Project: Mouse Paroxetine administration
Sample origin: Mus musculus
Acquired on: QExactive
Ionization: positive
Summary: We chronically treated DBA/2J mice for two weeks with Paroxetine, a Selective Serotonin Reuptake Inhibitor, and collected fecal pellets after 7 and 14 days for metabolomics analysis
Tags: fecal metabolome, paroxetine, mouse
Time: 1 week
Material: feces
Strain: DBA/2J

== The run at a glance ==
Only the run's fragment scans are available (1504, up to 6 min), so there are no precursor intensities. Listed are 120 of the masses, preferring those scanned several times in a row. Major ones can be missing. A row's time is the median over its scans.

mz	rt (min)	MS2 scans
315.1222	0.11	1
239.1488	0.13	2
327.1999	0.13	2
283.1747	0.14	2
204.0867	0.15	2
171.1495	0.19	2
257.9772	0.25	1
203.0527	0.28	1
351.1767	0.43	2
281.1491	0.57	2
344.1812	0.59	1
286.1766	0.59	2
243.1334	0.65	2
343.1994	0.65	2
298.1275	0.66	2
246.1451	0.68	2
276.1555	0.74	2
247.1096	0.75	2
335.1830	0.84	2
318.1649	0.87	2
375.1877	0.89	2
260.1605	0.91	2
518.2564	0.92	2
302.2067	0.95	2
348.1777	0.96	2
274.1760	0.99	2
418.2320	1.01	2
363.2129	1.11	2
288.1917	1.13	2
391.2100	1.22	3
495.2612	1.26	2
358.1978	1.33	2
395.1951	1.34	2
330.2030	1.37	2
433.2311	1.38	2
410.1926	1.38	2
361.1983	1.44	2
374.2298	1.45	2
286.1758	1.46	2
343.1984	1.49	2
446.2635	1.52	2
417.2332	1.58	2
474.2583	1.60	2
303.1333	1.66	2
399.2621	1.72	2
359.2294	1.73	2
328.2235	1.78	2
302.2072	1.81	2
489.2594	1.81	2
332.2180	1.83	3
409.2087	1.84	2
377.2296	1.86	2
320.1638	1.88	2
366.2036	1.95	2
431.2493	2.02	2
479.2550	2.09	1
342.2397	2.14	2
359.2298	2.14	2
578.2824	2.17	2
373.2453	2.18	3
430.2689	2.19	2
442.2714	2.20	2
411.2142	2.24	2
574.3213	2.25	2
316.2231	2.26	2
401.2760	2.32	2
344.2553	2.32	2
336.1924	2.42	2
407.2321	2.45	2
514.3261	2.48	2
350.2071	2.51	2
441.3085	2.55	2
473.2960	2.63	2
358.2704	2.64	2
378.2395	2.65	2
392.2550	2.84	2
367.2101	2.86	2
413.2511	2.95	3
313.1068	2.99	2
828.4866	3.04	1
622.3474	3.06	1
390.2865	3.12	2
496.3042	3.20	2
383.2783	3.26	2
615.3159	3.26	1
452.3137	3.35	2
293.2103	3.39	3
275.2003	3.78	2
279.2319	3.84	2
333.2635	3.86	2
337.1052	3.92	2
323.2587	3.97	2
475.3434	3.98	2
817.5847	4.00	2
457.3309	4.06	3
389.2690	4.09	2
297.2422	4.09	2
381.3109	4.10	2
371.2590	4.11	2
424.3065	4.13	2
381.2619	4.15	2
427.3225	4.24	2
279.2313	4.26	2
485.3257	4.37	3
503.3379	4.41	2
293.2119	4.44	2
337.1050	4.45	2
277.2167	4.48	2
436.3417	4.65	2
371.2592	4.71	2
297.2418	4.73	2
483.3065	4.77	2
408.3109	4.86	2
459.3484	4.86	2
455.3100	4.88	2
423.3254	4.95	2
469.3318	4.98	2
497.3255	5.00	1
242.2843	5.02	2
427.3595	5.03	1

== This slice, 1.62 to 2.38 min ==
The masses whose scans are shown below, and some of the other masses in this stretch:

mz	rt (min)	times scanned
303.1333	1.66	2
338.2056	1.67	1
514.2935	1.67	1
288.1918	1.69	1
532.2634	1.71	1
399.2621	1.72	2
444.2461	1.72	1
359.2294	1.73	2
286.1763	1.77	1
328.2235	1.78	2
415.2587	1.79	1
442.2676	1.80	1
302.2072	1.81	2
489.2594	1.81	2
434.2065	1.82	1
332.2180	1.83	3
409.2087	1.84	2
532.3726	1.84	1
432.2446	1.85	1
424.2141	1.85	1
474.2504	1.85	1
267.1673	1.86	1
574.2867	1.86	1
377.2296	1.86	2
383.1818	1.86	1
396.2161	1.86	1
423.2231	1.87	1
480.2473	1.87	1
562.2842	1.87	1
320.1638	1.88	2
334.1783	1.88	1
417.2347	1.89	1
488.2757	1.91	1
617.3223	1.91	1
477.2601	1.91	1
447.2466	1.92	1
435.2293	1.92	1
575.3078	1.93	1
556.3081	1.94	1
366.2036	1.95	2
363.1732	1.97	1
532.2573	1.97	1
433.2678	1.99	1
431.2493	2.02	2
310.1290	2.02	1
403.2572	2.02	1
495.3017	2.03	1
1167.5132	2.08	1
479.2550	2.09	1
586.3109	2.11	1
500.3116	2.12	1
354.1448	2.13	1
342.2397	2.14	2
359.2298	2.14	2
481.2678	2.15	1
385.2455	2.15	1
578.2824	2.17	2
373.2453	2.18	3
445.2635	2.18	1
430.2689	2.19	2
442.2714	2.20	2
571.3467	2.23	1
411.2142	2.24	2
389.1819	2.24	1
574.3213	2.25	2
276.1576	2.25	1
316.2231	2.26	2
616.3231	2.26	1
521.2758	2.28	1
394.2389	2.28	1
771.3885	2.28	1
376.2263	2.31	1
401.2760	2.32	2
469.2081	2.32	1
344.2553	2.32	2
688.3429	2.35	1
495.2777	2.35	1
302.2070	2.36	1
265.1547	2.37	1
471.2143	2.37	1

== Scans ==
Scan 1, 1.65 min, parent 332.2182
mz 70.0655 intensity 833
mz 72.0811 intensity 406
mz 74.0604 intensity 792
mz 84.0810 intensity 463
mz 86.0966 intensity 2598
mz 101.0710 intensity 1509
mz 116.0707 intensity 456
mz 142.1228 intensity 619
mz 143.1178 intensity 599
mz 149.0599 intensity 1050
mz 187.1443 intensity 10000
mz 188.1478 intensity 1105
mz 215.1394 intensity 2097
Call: Ion C15H30N3O5+, likely [M+H]+ of C15H29N3O5; structure open. Likely class: Carboxylic acids and derivatives.
Annotated peaks: 70.0655: C4H8N+; 72.0811: C4H10N+; 74.0604: C3H8NO+; 84.0810: C5H10N+; 86.0966: C5H12N+; 101.0710: C4H9N2O+; 116.0707: C5H10NO2+; 142.1228: C8H16NO+; 143.1178: C7H15N2O+; 149.0599: C9H9O2+; 187.1443: C9H19N2O2+; 215.1394: C10H19N2O3+
Possible structures for C15H29N3O5 [M+H]+ (probability): Thr-Leu-Val, CC(C)CC(NC(=O)C(N)C(C)O)C(=O)NC(C(=O)O)C(C)C (16%); Thr-Ile-Val, CCC(C)C(NC(=O)C(N)C(C)O)C(=O)NC(C(=O)O)C(C)C (11%); none of these (73%)

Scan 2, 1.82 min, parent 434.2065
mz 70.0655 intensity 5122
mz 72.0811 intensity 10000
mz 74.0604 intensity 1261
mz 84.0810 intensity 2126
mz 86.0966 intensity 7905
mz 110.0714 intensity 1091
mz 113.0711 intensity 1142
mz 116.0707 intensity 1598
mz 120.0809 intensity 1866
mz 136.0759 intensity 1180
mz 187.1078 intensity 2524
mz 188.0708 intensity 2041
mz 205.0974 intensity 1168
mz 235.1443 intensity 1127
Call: Fragments with one fitting formula: 116.0707 C5H10NO2+, 113.0711 C5H9N2O+, 86.0966 C5H12N+, 84.0810 C5H10N+, 74.0604 C3H8NO+, 72.0811 C4H10N+, 70.0655 C4H8N+.

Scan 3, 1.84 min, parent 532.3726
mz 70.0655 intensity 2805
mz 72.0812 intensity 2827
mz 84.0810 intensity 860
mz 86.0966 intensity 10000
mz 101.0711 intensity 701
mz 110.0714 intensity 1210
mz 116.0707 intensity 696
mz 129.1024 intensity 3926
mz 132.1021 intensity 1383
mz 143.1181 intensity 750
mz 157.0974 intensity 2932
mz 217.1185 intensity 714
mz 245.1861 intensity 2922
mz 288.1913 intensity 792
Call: Fragments with one fitting formula: 116.0707 C5H10NO2+, 101.0711 C4H9N2O+, 86.0966 C5H12N+, 84.0810 C5H10N+, 72.0812 C4H10N+, 70.0655 C4H8N+.

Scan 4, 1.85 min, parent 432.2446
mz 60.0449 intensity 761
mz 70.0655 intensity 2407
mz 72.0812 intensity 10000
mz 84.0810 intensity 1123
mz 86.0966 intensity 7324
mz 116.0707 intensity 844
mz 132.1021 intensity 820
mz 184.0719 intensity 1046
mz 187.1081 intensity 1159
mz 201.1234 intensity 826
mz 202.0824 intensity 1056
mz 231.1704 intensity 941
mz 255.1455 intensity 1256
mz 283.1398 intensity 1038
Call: Ion C18H34N5O7+, likely [M+H]+ of C18H33N5O7; structure open.
Annotated peaks: 60.0449: C2H6NO+; 70.0655: C4H8N+; 72.0812: C4H10N+; 84.0810: C5H10N+; 86.0966: C5H12N+; 116.0707: C5H10NO2+; 132.1021: C6H14NO2+; 184.0719: C7H10N3O3+; 187.1081: C8H15N2O3+; 201.1234: C9H17N2O3+; 202.0824: C7H12N3O4+; 231.1704: C11H23N2O3+; 283.1398: C12H19N4O4+

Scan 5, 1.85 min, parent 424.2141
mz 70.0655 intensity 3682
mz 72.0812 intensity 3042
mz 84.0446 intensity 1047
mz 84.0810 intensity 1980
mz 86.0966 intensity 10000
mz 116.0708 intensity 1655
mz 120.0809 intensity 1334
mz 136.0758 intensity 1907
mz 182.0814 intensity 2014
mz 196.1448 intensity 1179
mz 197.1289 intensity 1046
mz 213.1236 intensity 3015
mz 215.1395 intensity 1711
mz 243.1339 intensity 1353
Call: Fragments with one fitting formula: 116.0708 C5H10NO2+, 86.0966 C5H12N+, 84.0810 C5H10N+, 84.0446 C4H6NO+, 72.0812 C4H10N+, 70.0655 C4H8N+.

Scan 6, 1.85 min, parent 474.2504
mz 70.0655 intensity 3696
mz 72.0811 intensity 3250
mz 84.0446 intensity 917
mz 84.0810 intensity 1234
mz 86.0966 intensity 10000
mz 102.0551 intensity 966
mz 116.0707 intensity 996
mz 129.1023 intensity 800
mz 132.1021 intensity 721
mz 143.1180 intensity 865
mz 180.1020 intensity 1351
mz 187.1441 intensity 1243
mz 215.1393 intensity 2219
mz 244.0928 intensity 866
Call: Fragments with one fitting formula: 116.0707 C5H10NO2+, 102.0551 C4H8NO2+, 86.0966 C5H12N+, 84.0810 C5H10N+, 84.0446 C4H6NO+, 72.0811 C4H10N+, 70.0655 C4H8N+.

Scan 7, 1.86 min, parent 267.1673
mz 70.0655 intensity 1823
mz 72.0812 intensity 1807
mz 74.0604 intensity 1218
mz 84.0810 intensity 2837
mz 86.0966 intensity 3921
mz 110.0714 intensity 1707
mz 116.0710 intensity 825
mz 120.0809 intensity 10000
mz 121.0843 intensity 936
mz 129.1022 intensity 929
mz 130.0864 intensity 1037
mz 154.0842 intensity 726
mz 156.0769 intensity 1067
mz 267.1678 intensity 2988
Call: Ion C12H24N2NaO3+, likely [M+Na]+ of C12H24N2O3; structure open.
Annotated peaks: 70.0655: C4H8N+; 72.0812: C4H10N+; 74.0604: C3H8NO+; 84.0810: C5H10N+; 86.0966: C5H12N+; 116.0710: C5H10NO2+; 129.1022: C6H13N2O+; 130.0864: C6H12NO2+; 154.0842: C6H13NNaO2+; 267.1678: precursor
Possible structures for C12H24N2O3 [M+Na]+ (probability): Isoleucylisoleucine, CCC(C)C(N)C(=O)NC(C(=O)O)C(C)CC (6%); H-Ile-Leu-OH, CCC(C)C(N)C(=O)NC(CC(C)C)C(=O)O (4%); Leucylleucine, CC(C)CC(N)C(=O)NC(CC(C)C)C(=O)O (4%); none of these (86%)

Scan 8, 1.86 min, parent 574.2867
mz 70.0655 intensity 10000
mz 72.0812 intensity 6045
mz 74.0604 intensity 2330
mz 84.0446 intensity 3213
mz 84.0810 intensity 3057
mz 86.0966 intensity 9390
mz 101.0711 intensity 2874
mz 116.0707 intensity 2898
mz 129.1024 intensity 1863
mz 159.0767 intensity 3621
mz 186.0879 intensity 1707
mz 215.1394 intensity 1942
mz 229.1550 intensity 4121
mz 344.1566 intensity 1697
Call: Best ion formula, uncertain: C23H40N7O10+. This scan alone may not settle the call.
Annotated peaks: 70.0655: C4H8N+; 72.0812: C4H10N+; 74.0604: C3H8NO+; 84.0446: C4H6NO+; 84.0810: C5H10N+; 86.0966: C5H12N+; 101.0711: C4H9N2O+; 116.0707: C5H10NO2+; 129.1024: C6H13N2O+; 159.0767: C6H11N2O3+; 186.0879: C7H12N3O3+; 215.1394: C10H19N2O3+; 229.1550: C11H21N2O3+

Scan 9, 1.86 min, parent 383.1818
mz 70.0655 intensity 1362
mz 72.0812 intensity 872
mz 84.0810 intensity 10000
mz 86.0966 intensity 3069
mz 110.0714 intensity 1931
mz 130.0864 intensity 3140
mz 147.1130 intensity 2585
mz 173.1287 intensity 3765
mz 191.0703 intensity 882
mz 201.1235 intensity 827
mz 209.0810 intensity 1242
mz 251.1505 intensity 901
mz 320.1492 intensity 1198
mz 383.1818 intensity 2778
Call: Best ion formula, uncertain: C18H27N2O7+.
Annotated peaks: 70.0655: C4H8N+; 72.0812: C4H10N+; 84.0810: C5H10N+; 86.0966: C5H12N+; 130.0864: C6H12NO2+; 147.1130: C6H15N2O2+; 173.1287: C8H17N2O2+; 191.0703: C11H11O3+; 201.1235: C9H17N2O3+; 209.0810: C11H13O4+; 251.1505: C11H23O6+; 320.1492: C17H22NO5+ loss of CH5NO2; 383.1818: precursor

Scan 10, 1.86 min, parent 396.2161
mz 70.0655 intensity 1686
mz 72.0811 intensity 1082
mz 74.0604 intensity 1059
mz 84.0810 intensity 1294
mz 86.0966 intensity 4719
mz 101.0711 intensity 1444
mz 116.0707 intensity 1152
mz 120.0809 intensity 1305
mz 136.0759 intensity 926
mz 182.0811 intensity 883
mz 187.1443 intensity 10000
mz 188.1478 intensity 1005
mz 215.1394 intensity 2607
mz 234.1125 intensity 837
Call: Ion C19H30N3O6+, likely [M+H]+ of C19H29N3O6; structure open.
Annotated peaks: 70.0655: C4H8N+; 72.0811: C4H10N+; 74.0604: C3H8NO+; 84.0810: C5H10N+; 86.0966: C5H12N+; 101.0711: C4H9N2O+; 116.0707: C5H10NO2+; 136.0759: C8H10NO+; 182.0811: C9H12NO3+; 187.1443: C9H19N2O2+; 215.1394: C10H19N2O3+; 234.1125: C13H16NO3+
Possible structures for C19H29N3O6 [M+H]+ (probability): Thr-Leu-Tyr, CC(C)CC(NC(=O)C(N)C(C)O)C(=O)NC(Cc1ccc(O)cc1)C(=O)O (27%); Thr-Ile-Tyr, CCC(C)C(NC(=O)C(N)C(C)O)C(=O)NC(Cc1ccc(O)cc1)C(=O)O (11%); none of these (62%)

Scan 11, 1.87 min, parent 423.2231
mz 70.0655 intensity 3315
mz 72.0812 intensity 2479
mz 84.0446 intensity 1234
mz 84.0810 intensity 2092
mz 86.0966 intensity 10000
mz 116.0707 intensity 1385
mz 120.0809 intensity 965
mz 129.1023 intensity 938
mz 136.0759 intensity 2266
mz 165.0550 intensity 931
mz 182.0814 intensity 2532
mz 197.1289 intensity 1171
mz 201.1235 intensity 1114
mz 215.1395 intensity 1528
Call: [M+H]+ of C20H30N4O6; a weak lead is Gln-Leu-Tyr, CC(C)CC(NC(=O)C(N)CCC(N)=O)C(=O)NC(Cc1ccc(O)cc1)C(=O)O or something close to it.
Annotated peaks: 70.0655: C4H8N+; 72.0812: C4H10N+; 84.0446: C4H6NO+; 84.0810: C5H10N+; 86.0966: C5H12N+; 116.0707: C5H10NO2+; 129.1023: C6H13N2O+; 136.0759: C8H10NO+; 165.0550: C9H9O3+; 182.0814: C9H12NO3+; 197.1289: C10H17N2O2+; 201.1235: C9H17N2O3+; 215.1395: C10H19N2O3+

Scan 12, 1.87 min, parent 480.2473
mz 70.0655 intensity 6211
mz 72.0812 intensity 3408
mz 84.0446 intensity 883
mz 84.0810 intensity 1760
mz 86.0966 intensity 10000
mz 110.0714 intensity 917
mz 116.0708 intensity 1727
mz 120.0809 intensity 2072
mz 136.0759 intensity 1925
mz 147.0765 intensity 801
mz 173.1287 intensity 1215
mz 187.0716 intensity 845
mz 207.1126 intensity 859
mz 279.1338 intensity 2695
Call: Fragments with one fitting formula: 147.0765 C5H11N2O3+, 116.0708 C5H10NO2+, 86.0966 C5H12N+, 84.0810 C5H10N+, 84.0446 C4H6NO+, 72.0812 C4H10N+, 70.0655 C4H8N+.

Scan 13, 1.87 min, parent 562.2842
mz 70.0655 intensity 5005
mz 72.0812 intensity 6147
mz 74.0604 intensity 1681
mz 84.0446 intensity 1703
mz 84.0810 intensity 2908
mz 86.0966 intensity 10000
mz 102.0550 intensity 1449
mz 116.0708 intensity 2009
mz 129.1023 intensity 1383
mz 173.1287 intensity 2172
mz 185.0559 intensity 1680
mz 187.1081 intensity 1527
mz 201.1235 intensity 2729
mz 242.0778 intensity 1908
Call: Best ion formula, uncertain: C25H41N5NaO8+. Another ion of the same compound would help confirm this.
Annotated peaks: 70.0655: C4H8N+; 72.0812: C4H10N+; 74.0604: C3H8NO+; 84.0446: C4H6NO+; 84.0810: C5H10N+; 86.0966: C5H12N+; 102.0550: C4H8NO2+; 116.0708: C5H10NO2+; 129.1023: C6H13N2O+; 173.1287: C8H17N2O2+; 185.0559: C7H9N2O4+; 187.1081: C8H15N2O3+; 201.1235: C9H17N2O3+

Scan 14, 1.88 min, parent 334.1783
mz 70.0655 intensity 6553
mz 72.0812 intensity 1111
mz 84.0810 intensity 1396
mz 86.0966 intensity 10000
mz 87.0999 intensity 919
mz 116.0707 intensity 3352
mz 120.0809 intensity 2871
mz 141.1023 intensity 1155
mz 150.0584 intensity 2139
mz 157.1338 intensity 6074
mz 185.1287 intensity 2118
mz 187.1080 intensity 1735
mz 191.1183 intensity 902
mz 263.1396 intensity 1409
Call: Best ion formula, uncertain: C17H24N3O4+.
Annotated peaks: 70.0655: C4H8N+; 72.0812: C4H10N+; 84.0810: C5H10N+; 86.0966: C5H12N+; 116.0707: C5H10NO2+; 141.1023: C7H13N2O+; 157.1338: C8H17N2O+; 185.1287: C9H17N2O2+; 187.1080: C8H15N2O3+; 191.1183: C11H15N2O+; 263.1396: C14H19N2O3+ loss of C3H5NO

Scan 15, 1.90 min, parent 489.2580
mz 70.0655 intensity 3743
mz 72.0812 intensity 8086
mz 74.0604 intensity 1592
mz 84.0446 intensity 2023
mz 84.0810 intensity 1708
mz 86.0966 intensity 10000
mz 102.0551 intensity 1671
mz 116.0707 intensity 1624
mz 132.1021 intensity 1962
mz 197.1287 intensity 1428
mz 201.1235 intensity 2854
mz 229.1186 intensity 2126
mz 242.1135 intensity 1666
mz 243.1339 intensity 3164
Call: Ion C21H37N4O9+, likely [M+H]+ of C21H36N4O9; structure open. This scan alone may not settle the call.
Annotated peaks: 70.0655: C4H8N+; 72.0812: C4H10N+; 74.0604: C3H8NO+; 84.0446: C4H6NO+; 84.0810: C5H10N+; 86.0966: C5H12N+; 102.0551: C4H8NO2+; 116.0707: C5H10NO2+; 132.1021: C6H14NO2+; 197.1287: C10H17N2O2+; 201.1235: C9H17N2O3+; 229.1186: C10H17N2O4+; 242.1135: C10H16N3O4+; 243.1339: C11H19N2O4+

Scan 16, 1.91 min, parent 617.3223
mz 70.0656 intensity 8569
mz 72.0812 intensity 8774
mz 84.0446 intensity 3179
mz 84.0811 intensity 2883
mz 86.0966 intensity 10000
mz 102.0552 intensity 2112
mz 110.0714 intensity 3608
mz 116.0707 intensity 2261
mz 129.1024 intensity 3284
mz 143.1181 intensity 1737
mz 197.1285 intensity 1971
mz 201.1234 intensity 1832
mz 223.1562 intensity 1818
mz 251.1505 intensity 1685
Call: Fragments with one fitting formula: 116.0707 C5H10NO2+, 102.0552 C4H8NO2+, 86.0966 C5H12N+, 84.0811 C5H10N+, 84.0446 C4H6NO+, 72.0812 C4H10N+, 70.0656 C4H8N+.

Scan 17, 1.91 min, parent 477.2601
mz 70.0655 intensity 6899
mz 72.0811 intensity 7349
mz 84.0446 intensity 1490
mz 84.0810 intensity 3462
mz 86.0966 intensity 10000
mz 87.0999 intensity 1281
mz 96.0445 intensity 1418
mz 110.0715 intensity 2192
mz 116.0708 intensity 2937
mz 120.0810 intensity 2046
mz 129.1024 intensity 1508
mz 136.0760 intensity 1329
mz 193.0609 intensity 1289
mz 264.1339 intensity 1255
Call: Fragments with one fitting formula: 116.0708 C5H10NO2+, 86.0966 C5H12N+, 84.0810 C5H10N+, 84.0446 C4H6NO+, 72.0811 C4H10N+, 70.0655 C4H8N+. Ranked ion formulas (unconfirmed): C25H37N2O7+ 0.28.

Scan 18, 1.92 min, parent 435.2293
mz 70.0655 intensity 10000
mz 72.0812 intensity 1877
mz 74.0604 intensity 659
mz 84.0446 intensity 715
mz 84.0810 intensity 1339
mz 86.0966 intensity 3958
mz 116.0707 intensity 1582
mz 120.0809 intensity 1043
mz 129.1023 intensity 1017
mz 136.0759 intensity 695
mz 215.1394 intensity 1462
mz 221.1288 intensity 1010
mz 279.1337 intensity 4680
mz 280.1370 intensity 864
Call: Fragments with one fitting formula: 116.0707 C5H10NO2+, 86.0966 C5H12N+, 84.0810 C5H10N+, 84.0446 C4H6NO+, 74.0604 C3H8NO+, 72.0812 C4H10N+, 70.0655 C4H8N+. Ranked ion formulas (unconfirmed): C26H31N2O4+ 0.09.

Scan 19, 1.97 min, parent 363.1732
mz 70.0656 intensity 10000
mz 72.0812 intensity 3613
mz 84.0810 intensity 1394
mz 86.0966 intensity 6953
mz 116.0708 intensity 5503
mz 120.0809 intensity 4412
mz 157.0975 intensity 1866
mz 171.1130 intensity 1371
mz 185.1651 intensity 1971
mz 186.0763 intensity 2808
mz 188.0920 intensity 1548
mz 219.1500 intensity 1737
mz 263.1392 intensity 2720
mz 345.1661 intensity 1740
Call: Fragments with one fitting formula: 116.0708 C5H10NO2+, 86.0966 C5H12N+, 84.0810 C5H10N+, 72.0812 C4H10N+, 70.0656 C4H8N+. Ranked ion formulas (unconfirmed): C19H24FN2O4+ 0.17.

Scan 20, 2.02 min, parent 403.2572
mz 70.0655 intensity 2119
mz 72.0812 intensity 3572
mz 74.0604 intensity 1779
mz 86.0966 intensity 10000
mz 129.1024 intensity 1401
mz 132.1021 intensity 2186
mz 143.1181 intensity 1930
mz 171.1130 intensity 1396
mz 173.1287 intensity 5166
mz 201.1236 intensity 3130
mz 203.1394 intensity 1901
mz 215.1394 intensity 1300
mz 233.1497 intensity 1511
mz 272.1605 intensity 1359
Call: Ion C18H35N4O6+, likely [M+H]+ of C18H34N4O6; structure open. This scan alone may not settle the call.
Annotated peaks: 70.0655: C4H8N+; 72.0812: C4H10N+; 74.0604: C3H8NO+; 86.0966: C5H12N+; 129.1024: C6H13N2O+; 132.1021: C6H14NO2+; 143.1181: C7H15N2O+; 171.1130: C8H15N2O2+; 173.1287: C8H17N2O2+; 201.1236: C9H17N2O3+; 203.1394: C9H19N2O3+; 215.1394: C10H19N2O3+; 233.1497: C10H21N2O4+; 272.1605: C12H22N3O4+

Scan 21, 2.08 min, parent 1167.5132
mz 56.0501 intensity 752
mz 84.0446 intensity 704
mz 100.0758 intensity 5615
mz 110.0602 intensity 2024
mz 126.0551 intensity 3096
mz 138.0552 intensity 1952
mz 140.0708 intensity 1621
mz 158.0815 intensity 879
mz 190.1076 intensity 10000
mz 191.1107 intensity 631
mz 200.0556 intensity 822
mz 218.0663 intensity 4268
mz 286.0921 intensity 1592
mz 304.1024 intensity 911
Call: Fragments with one fitting formula: 158.0815 C7H12NO3+, 84.0446 C4H6NO+, 56.0501 C3H6N+.

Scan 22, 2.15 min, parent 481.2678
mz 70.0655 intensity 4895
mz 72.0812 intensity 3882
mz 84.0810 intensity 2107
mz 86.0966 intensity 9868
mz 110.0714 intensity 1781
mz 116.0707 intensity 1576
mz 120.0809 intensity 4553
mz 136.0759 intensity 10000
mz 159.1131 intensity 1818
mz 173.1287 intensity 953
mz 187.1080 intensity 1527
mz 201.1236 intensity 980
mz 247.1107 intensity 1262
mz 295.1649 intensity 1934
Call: Fragments with one fitting formula: 116.0707 C5H10NO2+, 86.0966 C5H12N+, 84.0810 C5H10N+, 72.0812 C4H10N+, 70.0655 C4H8N+.

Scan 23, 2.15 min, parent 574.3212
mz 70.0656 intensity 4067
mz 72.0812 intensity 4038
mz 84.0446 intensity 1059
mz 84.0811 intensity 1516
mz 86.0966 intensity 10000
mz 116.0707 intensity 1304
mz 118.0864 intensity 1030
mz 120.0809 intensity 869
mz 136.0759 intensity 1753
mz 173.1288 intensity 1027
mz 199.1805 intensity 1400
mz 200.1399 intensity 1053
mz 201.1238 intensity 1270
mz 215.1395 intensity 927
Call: Fragments with one fitting formula: 118.0864 C5H12NO2+, 116.0707 C5H10NO2+, 86.0966 C5H12N+, 84.0811 C5H10N+, 84.0446 C4H6NO+, 72.0812 C4H10N+, 70.0656 C4H8N+.

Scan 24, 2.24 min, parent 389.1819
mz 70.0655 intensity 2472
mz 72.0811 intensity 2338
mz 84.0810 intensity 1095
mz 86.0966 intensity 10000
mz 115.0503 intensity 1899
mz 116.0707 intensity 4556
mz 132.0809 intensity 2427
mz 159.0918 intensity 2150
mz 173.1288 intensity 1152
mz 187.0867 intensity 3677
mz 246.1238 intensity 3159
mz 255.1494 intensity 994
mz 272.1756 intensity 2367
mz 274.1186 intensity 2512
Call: [M+H]+ of C19H24N4O5; probably NC(CO)C(=O)NC(Cc1c[nH]c2ccccc12)C(=O)N1CCCC1C(=O)O or a near isomer.
Annotated peaks: 70.0655: C4H8N+; 72.0811: C4H10N+; 84.0810: C5H10N+; 86.0966: C5H12N+; 115.0503: C4H7N2O2+; 116.0707: C5H10NO2+; 132.0809: C9H10N+; 159.0918: C10H11N2+; 173.1288: C8H17N2O2+; 187.0867: C11H11N2O+; 246.1238: C13H16N3O2+; 255.1494: C16H19N2O+; 272.1756: C16H22N3O+; 274.1186: C14H16N3O3+

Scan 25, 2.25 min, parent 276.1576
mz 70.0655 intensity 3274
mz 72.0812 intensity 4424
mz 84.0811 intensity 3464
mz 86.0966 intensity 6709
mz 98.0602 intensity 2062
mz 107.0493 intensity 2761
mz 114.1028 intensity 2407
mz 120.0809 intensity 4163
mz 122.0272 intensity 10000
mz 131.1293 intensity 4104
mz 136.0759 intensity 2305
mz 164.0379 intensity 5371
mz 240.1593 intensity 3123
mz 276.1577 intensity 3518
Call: Fragments with one fitting formula: 131.1293 C5H15N4+, 86.0966 C5H12N+, 84.0811 C5H10N+, 72.0812 C4H10N+, 70.0655 C4H8N+.

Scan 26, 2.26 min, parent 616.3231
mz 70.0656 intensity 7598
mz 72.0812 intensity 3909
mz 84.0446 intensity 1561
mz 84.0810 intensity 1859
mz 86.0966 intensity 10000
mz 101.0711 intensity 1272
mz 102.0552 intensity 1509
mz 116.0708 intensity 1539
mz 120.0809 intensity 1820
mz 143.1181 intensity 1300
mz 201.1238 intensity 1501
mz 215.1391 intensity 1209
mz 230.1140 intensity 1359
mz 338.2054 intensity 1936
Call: Fragments with one fitting formula: 116.0708 C5H10NO2+, 102.0552 C4H8NO2+, 101.0711 C4H9N2O+, 86.0966 C5H12N+, 84.0810 C5H10N+, 84.0446 C4H6NO+, 72.0812 C4H10N+, 70.0656 C4H8N+.

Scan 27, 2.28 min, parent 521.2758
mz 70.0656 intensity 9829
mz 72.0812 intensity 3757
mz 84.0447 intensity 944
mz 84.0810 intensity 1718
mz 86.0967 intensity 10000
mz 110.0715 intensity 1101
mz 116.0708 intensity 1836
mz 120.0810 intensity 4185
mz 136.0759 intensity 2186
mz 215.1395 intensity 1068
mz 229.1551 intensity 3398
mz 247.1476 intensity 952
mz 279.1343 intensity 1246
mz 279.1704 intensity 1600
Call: Fragments with one fitting formula: 116.0708 C5H10NO2+, 86.0967 C5H12N+, 84.0810 C5H10N+, 84.0447 C4H6NO+, 72.0812 C4H10N+, 70.0656 C4H8N+.

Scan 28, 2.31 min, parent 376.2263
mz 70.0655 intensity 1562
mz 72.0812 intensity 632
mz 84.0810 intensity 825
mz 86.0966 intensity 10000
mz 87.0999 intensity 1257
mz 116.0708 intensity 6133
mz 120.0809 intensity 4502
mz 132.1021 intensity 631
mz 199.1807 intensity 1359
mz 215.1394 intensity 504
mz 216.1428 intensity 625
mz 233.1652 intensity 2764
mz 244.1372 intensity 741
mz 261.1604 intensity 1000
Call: [M+H]+ of C17H33N3O4S; a weak lead is Leu-Ile-Met, CCC(C)C(NC(=O)C(N)CC(C)C)C(=O)NC(CCSC)C(=O)O or something close to it.
Annotated peaks: 70.0655: C4H8N+; 72.0812: C4H10N+; 84.0810: C5H10N+; 86.0966: C5H12N+; 116.0708: C5H10NO2+; 132.1021: C6H14NO2+; 199.1807: C11H23N2O+; 215.1394: C10H19N2O3+; 216.1428: C11H22NOS+; 233.1652: C14H21N2O+; 244.1372: C12H22NO2S+; 261.1604: C15H21N2O2+

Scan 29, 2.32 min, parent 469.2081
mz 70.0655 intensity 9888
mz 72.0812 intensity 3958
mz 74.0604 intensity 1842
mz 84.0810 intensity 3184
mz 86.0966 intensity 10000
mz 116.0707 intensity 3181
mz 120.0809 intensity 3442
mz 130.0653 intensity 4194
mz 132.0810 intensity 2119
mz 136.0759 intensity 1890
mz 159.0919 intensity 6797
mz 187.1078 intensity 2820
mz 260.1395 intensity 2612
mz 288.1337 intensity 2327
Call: [M+H]+ of C24H28N4O6; probably CC(O)C(NC(=O)C(N)Cc1c[nH]c2ccccc12)C(=O)NC(Cc1ccc(O)cc1)C(=O)O or a near isomer.
Annotated peaks: 70.0655: C4H8N+; 72.0812: C4H10N+; 74.0604: C3H8NO+; 84.0810: C5H10N+; 86.0966: C5H12N+; 116.0707: C5H10NO2+; 130.0653: C9H8N+; 132.0810: C9H10N+; 136.0759: C8H10NO+; 159.0919: C10H11N2+; 187.1078: C8H15N2O3+; 260.1395: C14H18N3O2+; 288.1337: C15H18N3O3+

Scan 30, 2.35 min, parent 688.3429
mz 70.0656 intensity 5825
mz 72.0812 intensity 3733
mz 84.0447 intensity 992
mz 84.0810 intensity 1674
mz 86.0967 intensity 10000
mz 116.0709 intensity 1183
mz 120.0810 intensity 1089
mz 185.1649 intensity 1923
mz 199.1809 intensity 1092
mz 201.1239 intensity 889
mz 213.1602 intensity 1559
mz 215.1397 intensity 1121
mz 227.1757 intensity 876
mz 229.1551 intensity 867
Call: Fragments with one fitting formula: 116.0709 C5H10NO2+, 86.0967 C5H12N+, 84.0810 C5H10N+, 84.0447 C4H6NO+, 72.0812 C4H10N+, 70.0656 C4H8N+.

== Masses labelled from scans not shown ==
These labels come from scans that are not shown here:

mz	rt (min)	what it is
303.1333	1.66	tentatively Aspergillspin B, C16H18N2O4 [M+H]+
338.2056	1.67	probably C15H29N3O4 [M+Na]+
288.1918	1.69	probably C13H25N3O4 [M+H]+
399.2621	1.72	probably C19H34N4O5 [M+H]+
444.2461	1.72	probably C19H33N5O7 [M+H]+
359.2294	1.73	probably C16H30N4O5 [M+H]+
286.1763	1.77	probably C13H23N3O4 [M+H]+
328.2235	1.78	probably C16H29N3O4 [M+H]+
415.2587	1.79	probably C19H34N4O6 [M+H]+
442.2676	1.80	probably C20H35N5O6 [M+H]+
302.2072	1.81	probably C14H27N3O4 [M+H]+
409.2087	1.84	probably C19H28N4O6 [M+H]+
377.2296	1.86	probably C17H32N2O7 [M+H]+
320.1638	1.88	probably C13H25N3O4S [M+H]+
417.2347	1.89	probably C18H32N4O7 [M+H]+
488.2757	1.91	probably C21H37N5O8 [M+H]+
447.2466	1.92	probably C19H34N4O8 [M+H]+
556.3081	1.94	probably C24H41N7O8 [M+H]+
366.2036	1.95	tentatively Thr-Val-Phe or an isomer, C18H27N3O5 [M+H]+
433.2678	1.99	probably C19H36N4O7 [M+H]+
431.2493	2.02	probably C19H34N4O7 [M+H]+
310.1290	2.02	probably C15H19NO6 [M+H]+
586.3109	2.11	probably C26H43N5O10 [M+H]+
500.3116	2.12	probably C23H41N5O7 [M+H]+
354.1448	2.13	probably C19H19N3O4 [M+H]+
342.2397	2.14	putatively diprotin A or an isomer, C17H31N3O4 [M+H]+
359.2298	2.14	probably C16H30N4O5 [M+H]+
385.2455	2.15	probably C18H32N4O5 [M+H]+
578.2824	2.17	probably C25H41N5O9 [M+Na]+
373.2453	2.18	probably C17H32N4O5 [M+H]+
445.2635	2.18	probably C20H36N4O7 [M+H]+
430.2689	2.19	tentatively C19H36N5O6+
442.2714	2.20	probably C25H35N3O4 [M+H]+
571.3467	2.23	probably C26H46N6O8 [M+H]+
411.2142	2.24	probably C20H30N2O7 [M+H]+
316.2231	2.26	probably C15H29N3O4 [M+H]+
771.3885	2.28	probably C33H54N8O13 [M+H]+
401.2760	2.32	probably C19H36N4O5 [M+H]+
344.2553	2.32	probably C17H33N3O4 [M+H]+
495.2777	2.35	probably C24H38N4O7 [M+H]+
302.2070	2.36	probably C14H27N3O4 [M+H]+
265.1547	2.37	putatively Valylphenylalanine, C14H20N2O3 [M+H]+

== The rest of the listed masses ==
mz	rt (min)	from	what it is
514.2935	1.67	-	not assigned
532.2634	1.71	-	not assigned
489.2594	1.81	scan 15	probably C21H36N4O9 [M+H]+
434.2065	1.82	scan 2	not assigned
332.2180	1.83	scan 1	probably C15H29N3O5 [M+H]+
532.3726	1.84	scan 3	not assigned
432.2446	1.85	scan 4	probably C18H33N5O7 [M+H]+
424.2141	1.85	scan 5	not assigned
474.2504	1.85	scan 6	not assigned
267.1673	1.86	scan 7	probably C12H24N2O3 [M+Na]+
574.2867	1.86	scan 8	tentatively C23H40N7O10+
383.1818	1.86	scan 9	tentatively C18H27N2O7+
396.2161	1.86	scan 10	probably C19H29N3O6 [M+H]+
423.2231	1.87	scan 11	tentatively Gln-Leu-Tyr or an isomer, C20H30N4O6 [M+H]+
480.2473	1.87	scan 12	not assigned
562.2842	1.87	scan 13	tentatively C25H41N5NaO8+
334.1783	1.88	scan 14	tentatively C17H24N3O4+
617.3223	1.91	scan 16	not assigned
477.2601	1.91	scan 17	not assigned
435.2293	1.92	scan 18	not assigned
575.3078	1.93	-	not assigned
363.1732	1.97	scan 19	not assigned
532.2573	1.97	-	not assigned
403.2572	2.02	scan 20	probably C18H34N4O6 [M+H]+
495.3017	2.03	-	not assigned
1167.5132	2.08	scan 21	not assigned
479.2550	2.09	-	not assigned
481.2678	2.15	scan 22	not assigned
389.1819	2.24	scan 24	likely NC(CO)C(=O)NC(Cc1c[nH]c2ccccc12)C(=O)N1CCCC1C(=O)O or an isomer, C19H24N4O5 [M+H]+
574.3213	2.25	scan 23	not assigned
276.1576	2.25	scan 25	not assigned
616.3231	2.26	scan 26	not assigned
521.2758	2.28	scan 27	not assigned
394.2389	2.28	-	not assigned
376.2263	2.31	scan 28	tentatively Leu-Ile-Met or an isomer, C17H33N3O4S [M+H]+
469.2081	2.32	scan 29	likely CC(O)C(NC(=O)C(N)Cc1c[nH]c2ccccc12)C(=O)NC(Cc1ccc(O)cc1)C(=O)O or an isomer, C24H28N4O6 [M+H]+
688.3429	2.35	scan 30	not assigned
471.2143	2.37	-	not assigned